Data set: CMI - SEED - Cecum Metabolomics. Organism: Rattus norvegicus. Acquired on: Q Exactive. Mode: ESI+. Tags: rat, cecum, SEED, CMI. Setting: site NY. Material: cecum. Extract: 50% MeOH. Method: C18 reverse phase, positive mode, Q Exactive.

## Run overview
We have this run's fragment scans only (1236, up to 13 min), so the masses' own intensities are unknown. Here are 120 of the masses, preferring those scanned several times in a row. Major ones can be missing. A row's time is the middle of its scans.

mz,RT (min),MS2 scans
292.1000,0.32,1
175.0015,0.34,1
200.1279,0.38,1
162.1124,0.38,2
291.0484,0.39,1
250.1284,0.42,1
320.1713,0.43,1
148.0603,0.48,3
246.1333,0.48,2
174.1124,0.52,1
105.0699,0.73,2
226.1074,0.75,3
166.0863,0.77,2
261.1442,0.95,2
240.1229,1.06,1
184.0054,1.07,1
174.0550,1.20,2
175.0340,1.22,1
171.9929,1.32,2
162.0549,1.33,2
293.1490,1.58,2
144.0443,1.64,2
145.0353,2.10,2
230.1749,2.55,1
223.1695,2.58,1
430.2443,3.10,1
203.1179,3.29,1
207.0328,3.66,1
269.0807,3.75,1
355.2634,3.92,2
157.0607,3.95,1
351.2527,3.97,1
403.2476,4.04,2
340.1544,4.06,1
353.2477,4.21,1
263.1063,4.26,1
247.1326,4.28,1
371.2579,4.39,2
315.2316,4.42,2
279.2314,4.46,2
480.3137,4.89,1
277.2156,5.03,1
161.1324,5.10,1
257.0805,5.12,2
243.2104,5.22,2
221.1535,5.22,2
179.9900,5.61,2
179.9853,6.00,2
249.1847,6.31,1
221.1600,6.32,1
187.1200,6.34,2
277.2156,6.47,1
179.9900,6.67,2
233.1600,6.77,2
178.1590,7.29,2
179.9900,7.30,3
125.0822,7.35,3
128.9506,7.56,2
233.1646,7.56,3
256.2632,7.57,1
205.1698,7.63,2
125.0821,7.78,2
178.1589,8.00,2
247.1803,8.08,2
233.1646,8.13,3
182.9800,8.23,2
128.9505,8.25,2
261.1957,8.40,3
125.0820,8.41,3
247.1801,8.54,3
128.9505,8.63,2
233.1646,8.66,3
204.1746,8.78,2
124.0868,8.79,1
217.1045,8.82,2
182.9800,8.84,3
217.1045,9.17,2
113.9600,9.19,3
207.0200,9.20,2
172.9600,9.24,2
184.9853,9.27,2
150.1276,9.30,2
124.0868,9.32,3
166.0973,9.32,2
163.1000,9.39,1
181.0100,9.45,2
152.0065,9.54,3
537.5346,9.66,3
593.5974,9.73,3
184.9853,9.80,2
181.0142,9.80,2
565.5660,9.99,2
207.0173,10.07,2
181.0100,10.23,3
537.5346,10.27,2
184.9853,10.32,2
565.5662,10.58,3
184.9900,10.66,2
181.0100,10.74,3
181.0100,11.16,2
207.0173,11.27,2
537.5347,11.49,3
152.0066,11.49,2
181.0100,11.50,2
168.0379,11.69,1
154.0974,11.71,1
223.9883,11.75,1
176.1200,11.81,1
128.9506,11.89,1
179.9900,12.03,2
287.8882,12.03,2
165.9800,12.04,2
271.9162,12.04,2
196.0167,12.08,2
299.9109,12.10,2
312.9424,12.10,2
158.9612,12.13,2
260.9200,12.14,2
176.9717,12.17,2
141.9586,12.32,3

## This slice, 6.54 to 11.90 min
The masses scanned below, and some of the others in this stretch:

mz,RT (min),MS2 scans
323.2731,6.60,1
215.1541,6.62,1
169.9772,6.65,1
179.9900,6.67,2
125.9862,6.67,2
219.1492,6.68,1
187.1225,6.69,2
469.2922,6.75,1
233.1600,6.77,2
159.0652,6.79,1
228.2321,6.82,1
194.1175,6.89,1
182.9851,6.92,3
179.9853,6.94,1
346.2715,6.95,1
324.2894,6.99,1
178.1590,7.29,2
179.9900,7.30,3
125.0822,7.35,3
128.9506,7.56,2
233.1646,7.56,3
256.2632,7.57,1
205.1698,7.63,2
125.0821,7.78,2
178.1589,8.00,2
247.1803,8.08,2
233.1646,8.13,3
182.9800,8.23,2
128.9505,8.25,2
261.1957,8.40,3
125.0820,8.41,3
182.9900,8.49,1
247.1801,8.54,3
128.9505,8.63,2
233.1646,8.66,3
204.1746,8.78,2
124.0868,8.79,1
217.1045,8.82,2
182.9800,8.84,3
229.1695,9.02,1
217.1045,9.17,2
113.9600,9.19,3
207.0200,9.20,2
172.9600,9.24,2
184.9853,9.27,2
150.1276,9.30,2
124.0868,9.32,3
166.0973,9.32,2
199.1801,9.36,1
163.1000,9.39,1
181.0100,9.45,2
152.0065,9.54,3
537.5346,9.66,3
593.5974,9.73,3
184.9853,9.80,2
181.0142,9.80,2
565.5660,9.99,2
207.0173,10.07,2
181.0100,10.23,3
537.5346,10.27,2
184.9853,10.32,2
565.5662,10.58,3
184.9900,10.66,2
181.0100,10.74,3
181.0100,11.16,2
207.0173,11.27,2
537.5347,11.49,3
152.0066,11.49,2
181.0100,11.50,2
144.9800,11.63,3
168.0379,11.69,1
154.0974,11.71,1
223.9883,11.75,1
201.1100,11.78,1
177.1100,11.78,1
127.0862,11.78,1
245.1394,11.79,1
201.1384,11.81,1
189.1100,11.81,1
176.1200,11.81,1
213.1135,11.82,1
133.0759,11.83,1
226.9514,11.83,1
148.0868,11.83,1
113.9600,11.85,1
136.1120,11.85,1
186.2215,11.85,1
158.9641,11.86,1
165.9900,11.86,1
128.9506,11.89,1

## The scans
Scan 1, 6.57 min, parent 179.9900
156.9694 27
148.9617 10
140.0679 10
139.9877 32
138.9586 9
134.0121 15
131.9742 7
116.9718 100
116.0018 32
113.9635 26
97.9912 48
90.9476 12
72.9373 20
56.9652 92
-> Reads as inorganic or metal-containing ion.

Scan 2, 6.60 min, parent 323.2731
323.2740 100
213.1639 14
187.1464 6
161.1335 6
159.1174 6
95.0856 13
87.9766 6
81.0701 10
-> Ion formula probably C24H35+.
Peaks: 323.2740 C24H35+ (precursor); 213.1639 C16H21+; 159.1174 C12H15+; 95.0856 C7H11+; 81.0701 C6H9+

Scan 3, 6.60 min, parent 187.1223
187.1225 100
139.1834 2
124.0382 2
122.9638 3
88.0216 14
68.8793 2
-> Ion formula probably C12H15N2+. A better scan would help confirm this.

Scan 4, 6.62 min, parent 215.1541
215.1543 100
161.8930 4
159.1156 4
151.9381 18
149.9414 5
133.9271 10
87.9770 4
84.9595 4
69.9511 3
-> Reads as inorganic or metal-containing ion.

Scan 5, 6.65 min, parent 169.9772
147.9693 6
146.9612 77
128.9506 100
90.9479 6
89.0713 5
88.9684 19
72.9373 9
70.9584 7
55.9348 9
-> Reads as inorganic or metal-containing ion.

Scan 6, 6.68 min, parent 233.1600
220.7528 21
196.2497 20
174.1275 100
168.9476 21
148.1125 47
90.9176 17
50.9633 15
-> No confident formula. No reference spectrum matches.

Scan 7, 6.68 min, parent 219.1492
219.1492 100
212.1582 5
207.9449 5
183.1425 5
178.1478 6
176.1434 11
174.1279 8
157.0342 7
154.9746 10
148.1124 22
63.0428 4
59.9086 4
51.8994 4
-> Ion formula probably C13H19N2O+.

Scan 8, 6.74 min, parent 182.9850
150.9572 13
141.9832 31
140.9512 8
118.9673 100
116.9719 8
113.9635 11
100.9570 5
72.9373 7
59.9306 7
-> Reads as inorganic or metal-containing ion.

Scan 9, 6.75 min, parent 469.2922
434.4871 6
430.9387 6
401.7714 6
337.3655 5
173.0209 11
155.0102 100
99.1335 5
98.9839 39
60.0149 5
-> A weak lead: LPG O-16:1, C22H45O8P, [M+H]+.
Peaks: 173.0209 C3H10O6P+; 155.0102 C3H8O5P+; 98.9839 H4O4P+

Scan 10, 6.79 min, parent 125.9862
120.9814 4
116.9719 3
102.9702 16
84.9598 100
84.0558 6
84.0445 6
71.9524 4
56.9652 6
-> Reads as calcium adduct ion (CaC3H4NO2+).

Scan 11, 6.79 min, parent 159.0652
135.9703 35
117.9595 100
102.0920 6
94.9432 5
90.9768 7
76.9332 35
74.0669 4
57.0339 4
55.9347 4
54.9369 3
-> Reads as inorganic or metal-containing ion.

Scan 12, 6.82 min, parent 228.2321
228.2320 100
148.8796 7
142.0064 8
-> Ion formula C14H30NO+; adduct and structure open. A better scan would help confirm this.

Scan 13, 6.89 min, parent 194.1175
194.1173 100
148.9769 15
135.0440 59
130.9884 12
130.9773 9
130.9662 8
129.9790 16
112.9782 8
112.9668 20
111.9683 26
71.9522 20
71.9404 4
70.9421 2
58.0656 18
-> Likely formula C11H16NO2 ([M]+, ion C11H16NO2+).

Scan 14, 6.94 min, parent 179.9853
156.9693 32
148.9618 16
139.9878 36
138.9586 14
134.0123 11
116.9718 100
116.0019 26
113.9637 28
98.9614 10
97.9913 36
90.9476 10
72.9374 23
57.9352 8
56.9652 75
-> Reads as inorganic or metal-containing ion.

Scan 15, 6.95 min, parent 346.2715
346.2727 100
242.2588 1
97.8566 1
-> Ion formula C20H37NNaO2+; adduct and structure open. This ion alone may not settle the call.

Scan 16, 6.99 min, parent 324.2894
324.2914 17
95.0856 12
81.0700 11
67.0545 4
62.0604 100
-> Lipid NAE 18:2 (C20H37NO2, [M+H]+); chains and positions are not fixed.
Peaks: 324.2914 C20H38NO2+ (precursor); 95.0856 C7H11+; 81.0700 C6H9+; 62.0604 C2H8NO+

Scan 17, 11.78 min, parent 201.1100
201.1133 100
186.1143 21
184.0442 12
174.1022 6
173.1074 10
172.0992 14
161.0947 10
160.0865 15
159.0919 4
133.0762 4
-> By mass alone: 133.0762 C8H9N2+. No confident formula. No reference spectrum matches.

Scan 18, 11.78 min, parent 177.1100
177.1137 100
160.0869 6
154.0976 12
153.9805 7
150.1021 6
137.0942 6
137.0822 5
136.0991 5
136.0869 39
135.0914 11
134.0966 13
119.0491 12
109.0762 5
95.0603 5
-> By mass alone: 109.0762 C6H9N2+, 95.0603 C5H7N2+. No confident formula. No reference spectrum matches.

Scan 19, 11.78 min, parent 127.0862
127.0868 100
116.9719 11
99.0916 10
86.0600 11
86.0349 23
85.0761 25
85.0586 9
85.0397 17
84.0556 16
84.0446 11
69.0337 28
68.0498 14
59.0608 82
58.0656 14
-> Likely formula C6H10N2O ([M+H]+, ion C6H11N2O+).
Candidates for C6H10N2O [M+H]+, with the chance of each: 2,4-dimethyl-4,5-dihydro-1H-pyrimidin-6-one, CC1=NC(C)CC(=O)N1: 0.45; 2-methyl-1,4,5,6-tetrahydro-1,3-diazepin-7-one, CC1=NCCCC(=O)N1: 0.06; not listed: 0.49
Peaks: 127.0868 C6H11N2O+ (precursor); 99.0916 C5H11N2+ loss of CO; 86.0600 C4H8NO+ loss of C2H3N; 85.0761 C4H9N2+ loss of C2H2O; 85.0397 C3H5N2O+ loss of C3H6; 84.0446 C4H6NO+ loss of C2H5N; 69.0337 C4H5O+ loss of C2H6N2; 68.0498 C4H6N+ loss of C2H5NO; 59.0608 C2H7N2+ loss of C4H4O; 58.0656 C3H8N+ loss of C3H3NO

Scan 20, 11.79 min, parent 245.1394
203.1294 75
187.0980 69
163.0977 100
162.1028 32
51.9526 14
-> Likely formula C13H16N4O ([M+H]+, ion C13H17N4O+).
Candidates for C13H16N4O [M+H]+, with the chance of each: CC(=O)c1c(C)nn(-c2nc(C)cc(C)n2)c1C: 0.35; not listed: 0.65
Peaks: 203.1294 C11H15N4+ loss of C2H2O; 187.0980 C10H11N4+ loss of C3H6O; 163.0977 C8H11N4+ loss of C5H6O; 162.1028 C9H12N3+ loss of C4H5NO

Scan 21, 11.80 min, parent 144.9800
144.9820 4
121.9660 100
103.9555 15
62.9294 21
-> Reads as inorganic or metal-containing ion. A better scan would help confirm this.

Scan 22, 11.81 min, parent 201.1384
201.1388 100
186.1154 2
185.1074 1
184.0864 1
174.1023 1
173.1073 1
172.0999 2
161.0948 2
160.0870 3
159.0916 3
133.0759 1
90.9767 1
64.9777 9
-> Ion formula probably C13H17N2+. A better scan would help confirm this.

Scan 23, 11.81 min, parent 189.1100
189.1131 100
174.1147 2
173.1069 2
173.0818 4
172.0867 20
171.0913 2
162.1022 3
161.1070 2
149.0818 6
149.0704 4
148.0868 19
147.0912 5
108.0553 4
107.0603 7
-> By mass alone: 108.0553 C5H6N3+, 107.0603 C6H7N2+. No confident formula. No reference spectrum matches.

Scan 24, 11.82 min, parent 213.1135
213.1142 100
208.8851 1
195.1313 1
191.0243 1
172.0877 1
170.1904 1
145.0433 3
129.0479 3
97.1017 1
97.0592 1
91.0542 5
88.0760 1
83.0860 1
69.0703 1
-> Ion formula probably C12H13N4+. A better scan would help confirm this.

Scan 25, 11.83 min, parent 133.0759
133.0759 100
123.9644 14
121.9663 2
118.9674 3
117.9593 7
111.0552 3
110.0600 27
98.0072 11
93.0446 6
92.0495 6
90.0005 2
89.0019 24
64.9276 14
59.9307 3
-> Ion formula C8H9N2+; adduct and structure open. This ion alone may not settle the call.

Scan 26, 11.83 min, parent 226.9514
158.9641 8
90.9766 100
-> Reads as salt cluster ion. A better scan would help confirm this.

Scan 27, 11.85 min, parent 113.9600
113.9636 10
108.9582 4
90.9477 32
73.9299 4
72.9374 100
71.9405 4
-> Reads as inorganic or metal-containing ion.

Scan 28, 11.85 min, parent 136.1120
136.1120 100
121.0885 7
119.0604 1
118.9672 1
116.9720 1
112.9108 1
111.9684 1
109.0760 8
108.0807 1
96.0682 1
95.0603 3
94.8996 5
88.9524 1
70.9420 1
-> Ion formula probably C9H14N+.

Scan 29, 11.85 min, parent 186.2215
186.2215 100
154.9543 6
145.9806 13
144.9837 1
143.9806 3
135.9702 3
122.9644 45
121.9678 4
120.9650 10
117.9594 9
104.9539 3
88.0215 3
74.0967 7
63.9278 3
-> Ion formula probably C12H28N+.

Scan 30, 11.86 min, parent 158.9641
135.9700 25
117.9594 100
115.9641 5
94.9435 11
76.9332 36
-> Reads as salt cluster ion.

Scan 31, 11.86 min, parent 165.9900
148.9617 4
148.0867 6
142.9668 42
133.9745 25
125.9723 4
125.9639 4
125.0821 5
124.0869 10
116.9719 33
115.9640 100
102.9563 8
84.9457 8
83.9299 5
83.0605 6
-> Reads as inorganic or metal-containing ion.

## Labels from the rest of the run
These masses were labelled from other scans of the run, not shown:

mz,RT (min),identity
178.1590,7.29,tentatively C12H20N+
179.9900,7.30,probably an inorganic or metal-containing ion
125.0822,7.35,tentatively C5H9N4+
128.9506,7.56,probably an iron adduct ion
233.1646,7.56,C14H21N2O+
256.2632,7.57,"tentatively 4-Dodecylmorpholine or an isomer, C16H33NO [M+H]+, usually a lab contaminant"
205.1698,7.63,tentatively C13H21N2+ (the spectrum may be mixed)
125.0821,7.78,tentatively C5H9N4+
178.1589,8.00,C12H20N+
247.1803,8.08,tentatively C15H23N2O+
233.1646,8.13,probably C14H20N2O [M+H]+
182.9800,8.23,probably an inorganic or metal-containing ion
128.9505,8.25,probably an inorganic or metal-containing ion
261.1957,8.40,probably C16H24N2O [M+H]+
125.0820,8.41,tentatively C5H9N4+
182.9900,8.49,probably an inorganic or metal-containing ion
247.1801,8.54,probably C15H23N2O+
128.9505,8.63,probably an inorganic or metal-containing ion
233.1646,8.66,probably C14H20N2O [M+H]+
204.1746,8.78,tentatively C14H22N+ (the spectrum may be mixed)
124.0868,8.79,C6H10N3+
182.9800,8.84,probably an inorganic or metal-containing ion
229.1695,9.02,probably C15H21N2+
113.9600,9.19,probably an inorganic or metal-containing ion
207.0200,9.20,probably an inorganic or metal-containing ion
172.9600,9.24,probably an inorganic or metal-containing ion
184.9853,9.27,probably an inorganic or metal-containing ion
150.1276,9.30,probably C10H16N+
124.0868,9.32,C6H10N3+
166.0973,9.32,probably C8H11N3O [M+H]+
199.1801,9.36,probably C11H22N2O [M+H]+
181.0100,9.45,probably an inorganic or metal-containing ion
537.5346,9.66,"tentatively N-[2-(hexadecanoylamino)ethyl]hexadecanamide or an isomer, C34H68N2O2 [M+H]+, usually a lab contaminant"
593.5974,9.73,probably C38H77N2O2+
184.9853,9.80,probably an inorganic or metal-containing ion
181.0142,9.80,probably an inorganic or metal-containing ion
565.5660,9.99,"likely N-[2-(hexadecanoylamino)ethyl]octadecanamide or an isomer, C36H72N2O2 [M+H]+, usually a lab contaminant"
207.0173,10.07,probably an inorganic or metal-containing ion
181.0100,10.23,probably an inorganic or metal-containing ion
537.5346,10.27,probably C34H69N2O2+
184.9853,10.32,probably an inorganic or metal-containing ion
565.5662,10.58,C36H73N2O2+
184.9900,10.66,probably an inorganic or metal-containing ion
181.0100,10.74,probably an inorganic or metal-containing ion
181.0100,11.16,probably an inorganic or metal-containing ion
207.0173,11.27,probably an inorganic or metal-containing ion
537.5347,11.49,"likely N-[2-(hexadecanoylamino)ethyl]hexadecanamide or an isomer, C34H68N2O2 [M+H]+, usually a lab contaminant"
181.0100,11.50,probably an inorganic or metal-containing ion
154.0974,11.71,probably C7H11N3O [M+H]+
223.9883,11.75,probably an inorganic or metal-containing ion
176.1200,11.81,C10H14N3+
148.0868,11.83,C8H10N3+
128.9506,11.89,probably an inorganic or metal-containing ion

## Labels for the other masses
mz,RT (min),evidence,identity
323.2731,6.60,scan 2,tentatively C24H35+
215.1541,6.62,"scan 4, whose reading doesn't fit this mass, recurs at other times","not assigned (perhaps background, or a peak's tail)"
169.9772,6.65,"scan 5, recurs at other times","probably an inorganic or metal-containing ion (perhaps background, or a peak's tail)"
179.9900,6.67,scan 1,probably an inorganic or metal-containing ion
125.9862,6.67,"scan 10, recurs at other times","probably a calcium adduct ion (perhaps background, or a peak's tail)"
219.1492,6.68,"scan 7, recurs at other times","tentatively C13H19N2O+ (perhaps background, or a peak's tail)"
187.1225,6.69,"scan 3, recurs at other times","tentatively C12H15N2+ (perhaps background, or a peak's tail)"
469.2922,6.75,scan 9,"tentatively LPG O-16:1, C22H45O8P [M+H]+"
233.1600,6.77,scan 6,not assigned
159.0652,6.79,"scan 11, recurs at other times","probably an inorganic or metal-containing ion (perhaps background, or a peak's tail)"
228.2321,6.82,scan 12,probably C14H30NO+
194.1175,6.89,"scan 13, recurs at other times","probably C11H16NO2 [M]+ (perhaps background, or a peak's tail)"
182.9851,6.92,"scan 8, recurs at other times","probably an inorganic or metal-containing ion (perhaps background, or a peak's tail)"
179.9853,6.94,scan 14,probably an inorganic or metal-containing ion
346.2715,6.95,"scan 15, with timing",probably [M+Na]+ of the molecule that gives 324.2894 (NAE 18:2)
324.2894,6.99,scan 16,"NAE 18:2, C20H37NO2 [M+H]+"
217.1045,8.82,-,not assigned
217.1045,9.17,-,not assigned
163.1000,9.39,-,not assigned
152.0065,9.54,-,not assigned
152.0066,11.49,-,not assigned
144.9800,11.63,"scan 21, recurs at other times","probably an inorganic or metal-containing ion (perhaps background, or a peak's tail)"
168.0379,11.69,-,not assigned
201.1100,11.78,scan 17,not assigned
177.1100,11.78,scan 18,not assigned
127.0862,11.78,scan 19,probably C6H10N2O [M+H]+
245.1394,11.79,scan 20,probably C13H16N4O [M+H]+
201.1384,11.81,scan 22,tentatively C13H17N2+
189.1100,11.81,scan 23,not assigned
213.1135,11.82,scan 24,tentatively C12H13N4+
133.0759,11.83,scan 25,probably C8H9N2+
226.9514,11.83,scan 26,probably a salt cluster ion
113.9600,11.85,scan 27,probably an inorganic or metal-containing ion
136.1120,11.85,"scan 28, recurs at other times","tentatively C9H14N+ (perhaps background, or a peak's tail)"
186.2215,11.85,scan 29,tentatively C12H28N+
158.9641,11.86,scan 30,probably a salt cluster ion
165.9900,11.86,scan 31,probably an inorganic or metal-containing ion

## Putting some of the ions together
- At 6.99 min, 2 masses probably come from one molecule, NAE 18:2 (C20H37NO2): 324.2894 [M+H]+ and 346.2715 [M+Na]+.